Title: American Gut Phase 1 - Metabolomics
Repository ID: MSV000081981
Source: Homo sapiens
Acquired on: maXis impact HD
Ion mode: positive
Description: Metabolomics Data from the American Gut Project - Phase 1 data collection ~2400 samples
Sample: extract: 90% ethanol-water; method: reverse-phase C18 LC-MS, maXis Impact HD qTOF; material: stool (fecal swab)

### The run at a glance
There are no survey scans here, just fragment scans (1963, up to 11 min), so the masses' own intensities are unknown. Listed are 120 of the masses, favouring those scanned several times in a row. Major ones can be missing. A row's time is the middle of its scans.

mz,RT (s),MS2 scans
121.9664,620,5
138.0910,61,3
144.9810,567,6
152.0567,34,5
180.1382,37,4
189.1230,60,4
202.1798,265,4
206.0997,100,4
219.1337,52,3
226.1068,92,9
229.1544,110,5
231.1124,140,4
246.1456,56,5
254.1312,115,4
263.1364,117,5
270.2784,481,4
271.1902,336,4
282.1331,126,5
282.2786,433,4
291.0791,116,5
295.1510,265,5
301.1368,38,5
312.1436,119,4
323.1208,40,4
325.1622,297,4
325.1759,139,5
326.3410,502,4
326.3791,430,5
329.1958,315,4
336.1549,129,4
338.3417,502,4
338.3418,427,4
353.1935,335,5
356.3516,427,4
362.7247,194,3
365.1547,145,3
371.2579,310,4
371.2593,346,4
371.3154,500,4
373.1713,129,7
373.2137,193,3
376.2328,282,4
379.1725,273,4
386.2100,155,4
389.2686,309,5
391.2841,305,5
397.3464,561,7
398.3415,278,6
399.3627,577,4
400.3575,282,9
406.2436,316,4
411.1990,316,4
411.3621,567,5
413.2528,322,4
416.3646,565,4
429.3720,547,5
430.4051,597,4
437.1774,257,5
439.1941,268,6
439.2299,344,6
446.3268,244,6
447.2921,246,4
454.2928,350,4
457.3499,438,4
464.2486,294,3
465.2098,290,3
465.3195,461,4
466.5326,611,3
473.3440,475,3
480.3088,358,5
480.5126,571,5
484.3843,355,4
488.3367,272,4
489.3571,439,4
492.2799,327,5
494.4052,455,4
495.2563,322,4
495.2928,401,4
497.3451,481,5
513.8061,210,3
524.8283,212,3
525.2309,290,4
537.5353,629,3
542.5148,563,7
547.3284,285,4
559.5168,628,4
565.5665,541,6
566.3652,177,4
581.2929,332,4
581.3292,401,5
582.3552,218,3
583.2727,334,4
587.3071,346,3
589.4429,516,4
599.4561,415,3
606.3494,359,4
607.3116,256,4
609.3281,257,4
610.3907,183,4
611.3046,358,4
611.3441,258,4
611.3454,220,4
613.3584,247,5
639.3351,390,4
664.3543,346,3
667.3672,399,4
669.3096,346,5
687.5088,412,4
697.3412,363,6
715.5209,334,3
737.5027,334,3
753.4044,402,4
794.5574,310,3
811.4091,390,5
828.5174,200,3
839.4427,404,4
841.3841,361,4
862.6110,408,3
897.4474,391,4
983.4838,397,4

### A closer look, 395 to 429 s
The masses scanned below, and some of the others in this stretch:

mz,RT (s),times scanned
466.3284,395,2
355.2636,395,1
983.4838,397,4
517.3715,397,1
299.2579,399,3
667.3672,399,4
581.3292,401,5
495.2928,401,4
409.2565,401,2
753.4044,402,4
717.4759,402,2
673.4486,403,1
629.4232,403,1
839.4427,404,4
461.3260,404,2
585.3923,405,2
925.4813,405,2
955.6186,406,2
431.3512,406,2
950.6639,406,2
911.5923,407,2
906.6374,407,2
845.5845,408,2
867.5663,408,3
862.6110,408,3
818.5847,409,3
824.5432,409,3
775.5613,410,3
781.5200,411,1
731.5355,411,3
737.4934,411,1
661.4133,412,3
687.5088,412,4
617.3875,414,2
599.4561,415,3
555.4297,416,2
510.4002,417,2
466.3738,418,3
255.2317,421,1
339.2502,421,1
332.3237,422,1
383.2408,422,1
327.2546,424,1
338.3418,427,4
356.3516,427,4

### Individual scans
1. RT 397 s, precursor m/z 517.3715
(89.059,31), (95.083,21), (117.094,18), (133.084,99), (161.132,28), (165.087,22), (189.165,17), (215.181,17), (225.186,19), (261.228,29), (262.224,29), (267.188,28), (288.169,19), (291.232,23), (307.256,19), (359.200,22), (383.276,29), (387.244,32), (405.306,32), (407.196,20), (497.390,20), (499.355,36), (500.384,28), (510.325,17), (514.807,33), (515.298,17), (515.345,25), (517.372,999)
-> Best ion formula, uncertain: C26H54NaO8+. Another ion of the same compound would help confirm this.

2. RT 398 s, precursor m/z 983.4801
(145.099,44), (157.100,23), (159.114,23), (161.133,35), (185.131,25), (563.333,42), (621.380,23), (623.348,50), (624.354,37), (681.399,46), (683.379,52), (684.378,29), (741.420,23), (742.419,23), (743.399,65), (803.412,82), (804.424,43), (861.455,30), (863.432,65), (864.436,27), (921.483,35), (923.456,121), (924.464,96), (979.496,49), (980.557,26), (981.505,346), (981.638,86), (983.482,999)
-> Best ion formula, uncertain: C47H76NaO20+. A better scan would help confirm this.
Peaks: 157.100 = C12H13+; 185.131 = C14H17+; 563.333 = C33H48NaO6+; 623.348 = C26H55O16+; 803.412 = C41H64NaO14+ (C6H12O6 lost); 804.424 = C41H65NaO14+•; 861.455 = C44H70NaO15+ (C3H6O5 lost); 863.432 = C43H68NaO16+ (C4H8O4 lost); 921.483 = C46H74NaO17+ (CH2O3 lost); 923.456 = C45H72NaO18+ (C2H4O2 lost); 983.482 = C47H76NaO20+ precursor

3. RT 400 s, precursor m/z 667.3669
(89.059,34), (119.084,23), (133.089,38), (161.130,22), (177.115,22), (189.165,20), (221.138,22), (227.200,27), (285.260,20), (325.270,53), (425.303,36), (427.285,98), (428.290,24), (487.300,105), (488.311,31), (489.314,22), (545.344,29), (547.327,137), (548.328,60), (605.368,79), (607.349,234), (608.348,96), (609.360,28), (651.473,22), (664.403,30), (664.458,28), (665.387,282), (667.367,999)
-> Mass differences fit C6H12O6 to 487.300. Fragments with one fitting formula: 89.059 C4H9O2+. No confident formula. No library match.

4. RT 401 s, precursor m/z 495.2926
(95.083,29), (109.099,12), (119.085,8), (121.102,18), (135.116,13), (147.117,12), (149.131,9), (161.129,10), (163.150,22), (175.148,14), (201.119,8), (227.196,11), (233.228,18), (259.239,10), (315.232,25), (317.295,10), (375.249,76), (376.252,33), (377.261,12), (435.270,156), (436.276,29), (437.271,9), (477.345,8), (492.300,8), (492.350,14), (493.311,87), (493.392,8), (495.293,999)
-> Ion C25H44NaO8+, likely [M+Na]+ of C25H44O8; structure open. Class: Carboxylic acids and derivatives.
Peaks: 119.085 = C9H11+; 121.102 = C9H13+; 135.116 = C10H15+; 175.148 = C13H19+; 375.249 = C21H36NaO4+ (C4H8O4 lost); 435.270 = C23H40NaO6+ (C2H4O2 lost); 495.293 = C25H44NaO8+ precursor

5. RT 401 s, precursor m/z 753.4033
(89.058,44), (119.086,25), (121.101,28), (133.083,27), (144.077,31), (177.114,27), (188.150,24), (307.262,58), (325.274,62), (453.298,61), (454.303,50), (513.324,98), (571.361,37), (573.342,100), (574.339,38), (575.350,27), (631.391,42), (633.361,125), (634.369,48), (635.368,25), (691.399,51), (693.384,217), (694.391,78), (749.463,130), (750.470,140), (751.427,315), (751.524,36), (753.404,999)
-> Fragments with one fitting formula: 121.101 C9H13+. No confident formula. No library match.

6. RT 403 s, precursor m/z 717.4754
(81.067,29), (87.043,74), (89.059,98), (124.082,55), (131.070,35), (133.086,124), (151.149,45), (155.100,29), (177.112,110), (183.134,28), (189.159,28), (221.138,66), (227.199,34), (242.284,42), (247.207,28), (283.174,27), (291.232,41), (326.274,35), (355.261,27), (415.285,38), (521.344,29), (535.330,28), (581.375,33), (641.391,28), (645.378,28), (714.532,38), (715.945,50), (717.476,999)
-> Best ion formula, uncertain: C38H69O12+. A better scan would help confirm this.

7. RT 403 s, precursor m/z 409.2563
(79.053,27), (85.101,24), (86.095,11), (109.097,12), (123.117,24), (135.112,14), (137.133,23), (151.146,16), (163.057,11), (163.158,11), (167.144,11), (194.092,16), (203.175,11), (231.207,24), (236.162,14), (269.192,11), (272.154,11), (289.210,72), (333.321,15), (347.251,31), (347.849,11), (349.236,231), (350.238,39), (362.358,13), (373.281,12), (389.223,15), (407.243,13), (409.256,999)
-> Best ion formula, uncertain: C21H38NaO6+. A better scan would help confirm this.
Peaks: 79.053 = C6H7+; 85.101 = C6H13+; 123.117 = C9H15+; 349.236 = C21H33O4+; 409.256 = C21H38NaO6+ precursor

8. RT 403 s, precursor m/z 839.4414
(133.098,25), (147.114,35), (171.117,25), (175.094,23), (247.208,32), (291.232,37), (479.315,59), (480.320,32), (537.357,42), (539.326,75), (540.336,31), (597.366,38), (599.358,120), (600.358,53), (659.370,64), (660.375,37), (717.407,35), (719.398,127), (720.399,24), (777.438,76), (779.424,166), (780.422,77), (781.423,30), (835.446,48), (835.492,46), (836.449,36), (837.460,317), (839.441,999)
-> Best ion formula, uncertain: C41H68NaO16+. A better scan would help confirm this.

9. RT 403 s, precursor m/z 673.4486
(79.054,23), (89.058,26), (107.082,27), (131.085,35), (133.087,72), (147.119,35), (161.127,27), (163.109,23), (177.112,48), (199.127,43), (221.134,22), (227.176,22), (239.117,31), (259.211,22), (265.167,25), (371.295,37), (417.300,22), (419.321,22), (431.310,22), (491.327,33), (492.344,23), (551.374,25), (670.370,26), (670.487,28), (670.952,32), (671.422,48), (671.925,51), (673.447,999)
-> Best ion formula, uncertain: C36H65O11+. A better scan would help confirm this.

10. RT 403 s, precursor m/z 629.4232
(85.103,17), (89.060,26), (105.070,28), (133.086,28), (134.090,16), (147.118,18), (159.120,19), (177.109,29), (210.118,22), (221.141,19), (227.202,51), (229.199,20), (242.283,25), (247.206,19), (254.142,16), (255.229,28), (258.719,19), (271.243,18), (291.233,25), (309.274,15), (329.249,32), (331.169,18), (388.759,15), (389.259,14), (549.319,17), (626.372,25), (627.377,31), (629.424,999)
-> Best ion formula, uncertain: C34H61O10+. A better scan would help confirm this.

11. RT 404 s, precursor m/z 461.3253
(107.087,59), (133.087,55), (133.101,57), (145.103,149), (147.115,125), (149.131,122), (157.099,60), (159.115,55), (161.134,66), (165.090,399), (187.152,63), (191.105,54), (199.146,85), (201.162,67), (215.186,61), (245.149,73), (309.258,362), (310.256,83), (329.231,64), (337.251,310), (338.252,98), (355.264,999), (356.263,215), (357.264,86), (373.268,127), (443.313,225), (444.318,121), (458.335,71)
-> Ion formula C28H45O5+; adduct and structure open. A better scan would help confirm this.
Peaks: 133.101 = C10H13+; 165.090 = C10H13O2+; 191.105 = C12H15O2+; 309.258 = C23H33+ (C5H12O5 lost); 329.231 = C18H33O5+ (C10H12 lost); 355.264 = C24H35O2+ (C4H10O3 lost); 443.313 = C28H43O4+ (H2O lost)

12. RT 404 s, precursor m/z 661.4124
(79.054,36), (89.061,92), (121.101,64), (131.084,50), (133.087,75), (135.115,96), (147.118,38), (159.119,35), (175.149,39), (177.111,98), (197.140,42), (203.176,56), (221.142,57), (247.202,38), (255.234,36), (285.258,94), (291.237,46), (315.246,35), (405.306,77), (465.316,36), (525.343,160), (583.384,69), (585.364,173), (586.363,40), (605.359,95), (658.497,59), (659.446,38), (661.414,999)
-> Best ion formula, uncertain: C34H61O12+. A better scan would help confirm this.

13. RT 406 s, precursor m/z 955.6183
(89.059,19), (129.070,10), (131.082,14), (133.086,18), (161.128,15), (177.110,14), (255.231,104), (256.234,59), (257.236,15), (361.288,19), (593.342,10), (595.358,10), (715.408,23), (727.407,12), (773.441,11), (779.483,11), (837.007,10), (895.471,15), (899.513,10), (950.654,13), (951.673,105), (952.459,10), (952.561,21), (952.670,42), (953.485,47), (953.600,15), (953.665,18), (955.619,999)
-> Ion formula C46H92NaO18+; adduct and structure open. Another ion of the same compound would help confirm this.

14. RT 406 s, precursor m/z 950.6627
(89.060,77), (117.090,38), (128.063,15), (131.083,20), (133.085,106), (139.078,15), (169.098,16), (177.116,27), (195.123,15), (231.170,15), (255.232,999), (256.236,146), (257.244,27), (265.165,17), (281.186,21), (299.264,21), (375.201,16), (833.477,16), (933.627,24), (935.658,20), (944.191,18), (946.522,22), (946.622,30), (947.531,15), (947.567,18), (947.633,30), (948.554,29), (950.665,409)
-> Likely CCCCCCCCCCCCCC(=O)OCCOCCOCCOCCOCCOCCOCCOCCOCCOCCOCCOCCOCCOCCOCCOCCO or a close isomer (C46H92O18, [M+NH4]+).
Peaks: 89.060 = C4H9O2+; 133.085 = C6H13O3+; 255.232 = C16H31O2+; 950.665 = C46H96NO18+ precursor

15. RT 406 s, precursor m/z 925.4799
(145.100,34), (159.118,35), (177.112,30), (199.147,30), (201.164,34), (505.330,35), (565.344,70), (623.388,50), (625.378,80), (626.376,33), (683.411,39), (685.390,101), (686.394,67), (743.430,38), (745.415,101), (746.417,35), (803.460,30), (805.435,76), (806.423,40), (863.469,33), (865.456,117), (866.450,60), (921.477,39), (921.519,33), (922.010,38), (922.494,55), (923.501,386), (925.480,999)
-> Mass differences fit C2H4O2 to 865.456, C6H12O6 to 745.415. Fragments with one fitting formula: 145.100 C11H13+. No confident formula. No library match.

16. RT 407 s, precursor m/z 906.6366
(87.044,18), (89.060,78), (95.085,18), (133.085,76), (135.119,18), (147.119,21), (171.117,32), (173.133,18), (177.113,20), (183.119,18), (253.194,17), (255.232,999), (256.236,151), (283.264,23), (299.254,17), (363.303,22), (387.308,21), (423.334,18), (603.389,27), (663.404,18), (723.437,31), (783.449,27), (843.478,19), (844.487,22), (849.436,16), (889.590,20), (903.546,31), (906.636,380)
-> Likely CCCCCCCCCCCCCC(=O)OCCOCCOCCOCCOCCOCCOCCOCCOCCOCCOCCOCCOCCOCCOCCO or a close isomer (C44H88O17, [M+NH4]+). Class: Fatty Acyls.
Peaks: 89.060 = C4H9O2+; 133.085 = C6H13O3+; 255.232 = C16H31O2+; 906.636 = C44H92NO17+ precursor

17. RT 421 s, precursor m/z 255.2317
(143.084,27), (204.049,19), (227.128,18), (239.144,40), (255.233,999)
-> Best ion formula, uncertain: C16H31O2+.

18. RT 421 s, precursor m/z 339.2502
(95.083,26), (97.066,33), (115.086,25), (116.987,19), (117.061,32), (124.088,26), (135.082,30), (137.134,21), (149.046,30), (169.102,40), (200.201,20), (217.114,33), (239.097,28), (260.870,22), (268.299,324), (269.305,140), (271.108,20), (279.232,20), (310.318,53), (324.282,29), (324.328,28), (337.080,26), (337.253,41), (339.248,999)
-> Best ion formula, uncertain: C18H36NaO4+. A better scan would help confirm this.

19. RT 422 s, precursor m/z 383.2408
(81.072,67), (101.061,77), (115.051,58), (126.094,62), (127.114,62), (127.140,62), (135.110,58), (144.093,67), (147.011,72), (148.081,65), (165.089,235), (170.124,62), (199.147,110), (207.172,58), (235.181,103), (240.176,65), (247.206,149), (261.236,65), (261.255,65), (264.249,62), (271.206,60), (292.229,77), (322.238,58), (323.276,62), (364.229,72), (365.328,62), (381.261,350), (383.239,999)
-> Best ion formula, uncertain: C19H36NaO6+. Another ion of the same compound would help confirm this.

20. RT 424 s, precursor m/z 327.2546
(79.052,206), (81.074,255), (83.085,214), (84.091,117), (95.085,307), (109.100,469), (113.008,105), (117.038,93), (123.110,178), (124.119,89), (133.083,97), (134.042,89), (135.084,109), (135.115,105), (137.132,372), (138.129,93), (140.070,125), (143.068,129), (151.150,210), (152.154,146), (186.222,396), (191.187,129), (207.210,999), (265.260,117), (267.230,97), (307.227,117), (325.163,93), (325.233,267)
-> Best ion formula, uncertain: C19H35O4+. This spectrum alone may not be enough to confirm it.

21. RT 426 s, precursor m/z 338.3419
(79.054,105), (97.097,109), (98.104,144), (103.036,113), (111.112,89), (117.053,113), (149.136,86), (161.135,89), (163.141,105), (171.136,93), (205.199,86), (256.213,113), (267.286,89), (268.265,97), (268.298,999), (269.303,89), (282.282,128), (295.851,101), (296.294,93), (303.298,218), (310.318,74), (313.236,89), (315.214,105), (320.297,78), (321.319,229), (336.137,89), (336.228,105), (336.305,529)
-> Best ion formula, uncertain: C22H44NO+.

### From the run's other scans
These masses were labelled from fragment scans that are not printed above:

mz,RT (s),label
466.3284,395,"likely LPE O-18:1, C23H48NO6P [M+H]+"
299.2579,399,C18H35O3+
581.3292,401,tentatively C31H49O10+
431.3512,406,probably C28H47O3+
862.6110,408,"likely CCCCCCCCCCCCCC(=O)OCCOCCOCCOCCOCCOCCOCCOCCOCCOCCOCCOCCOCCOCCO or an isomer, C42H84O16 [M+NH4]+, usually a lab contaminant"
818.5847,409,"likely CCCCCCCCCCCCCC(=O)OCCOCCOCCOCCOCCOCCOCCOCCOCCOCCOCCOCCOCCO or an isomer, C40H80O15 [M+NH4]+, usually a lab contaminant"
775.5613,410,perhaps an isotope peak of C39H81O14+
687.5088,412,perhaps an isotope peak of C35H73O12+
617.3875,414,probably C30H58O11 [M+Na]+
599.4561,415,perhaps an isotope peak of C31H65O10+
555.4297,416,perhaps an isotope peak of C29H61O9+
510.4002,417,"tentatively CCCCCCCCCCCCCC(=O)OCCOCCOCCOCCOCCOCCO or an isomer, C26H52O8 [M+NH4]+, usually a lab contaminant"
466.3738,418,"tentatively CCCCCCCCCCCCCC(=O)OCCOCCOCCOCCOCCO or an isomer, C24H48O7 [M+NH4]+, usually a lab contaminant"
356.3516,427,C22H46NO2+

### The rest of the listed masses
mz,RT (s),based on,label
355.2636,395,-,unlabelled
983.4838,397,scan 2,tentatively C47H76NaO20+
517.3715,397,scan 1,tentatively C26H54NaO8+
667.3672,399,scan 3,unlabelled
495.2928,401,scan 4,probably C25H44O8 [M+Na]+
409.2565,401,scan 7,tentatively C21H38NaO6+
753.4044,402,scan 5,unlabelled
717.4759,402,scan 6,tentatively C38H69O12+
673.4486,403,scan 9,tentatively C36H65O11+
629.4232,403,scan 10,tentatively C34H61O10+
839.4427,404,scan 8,tentatively C41H68NaO16+
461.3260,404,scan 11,probably C28H45O5+
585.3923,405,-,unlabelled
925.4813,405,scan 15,unlabelled
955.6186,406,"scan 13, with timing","probably [M+Na]+ of the molecule that gives 950.6639 (C46H92O18), usually a lab contaminant"
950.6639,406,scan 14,"likely CCCCCCCCCCCCCC(=O)OCCOCCOCCOCCOCCOCCOCCOCCOCCOCCOCCOCCOCCOCCOCCOCCO or an isomer, C46H92O18 [M+NH4]+, usually a lab contaminant"
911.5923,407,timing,"probably [M+Na]+ of the molecule that gives 906.6374 (C44H88O17), usually a lab contaminant"
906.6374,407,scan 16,"likely CCCCCCCCCCCCCC(=O)OCCOCCOCCOCCOCCOCCOCCOCCOCCOCCOCCOCCOCCOCCOCCO or an isomer, C44H88O17 [M+NH4]+, usually a lab contaminant"
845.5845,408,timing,"probably [M+H]+ of the molecule that gives 862.6110 (C42H84O16), usually a lab contaminant"
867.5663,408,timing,"probably [M+Na]+ of the molecule that gives 862.6110 (C42H84O16), usually a lab contaminant"
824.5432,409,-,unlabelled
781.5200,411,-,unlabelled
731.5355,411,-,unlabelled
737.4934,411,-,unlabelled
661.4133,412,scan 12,tentatively C34H61O12+
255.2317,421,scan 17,tentatively C16H31O2+
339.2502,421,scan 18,tentatively C18H36NaO4+
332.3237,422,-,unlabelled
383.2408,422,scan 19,tentatively C19H36NaO6+
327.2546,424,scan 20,tentatively C19H35O4+
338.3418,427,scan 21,tentatively C22H44NO+

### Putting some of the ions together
- At 406 s, 2 masses probably come from one molecule, likely CCCCCCCCCCCCCC(=O)OCCOCCOCCOCCOCCOCCOCCOCCOCCOCCOCCOCCOCCOCCOCCOCCO or an isomer (C46H92O18), usually a lab contaminant: 950.6639 [M+NH4]+ and 955.6186 [M+Na]+.
- At 407 s, 2 masses probably come from one molecule, likely CCCCCCCCCCCCCC(=O)OCCOCCOCCOCCOCCOCCOCCOCCOCCOCCOCCOCCOCCOCCOCCO or an isomer (C44H88O17), usually a lab contaminant: 906.6374 [M+NH4]+ and 911.5923 [M+Na]+.
- At 408 s, 3 masses probably come from one molecule, likely CCCCCCCCCCCCCC(=O)OCCOCCOCCOCCOCCOCCOCCOCCOCCOCCOCCOCCOCCOCCO or an isomer (C42H84O16), usually a lab contaminant: 862.6110 [M+NH4]+, 845.5845 [M+H]+ and 867.5663 [M+Na]+.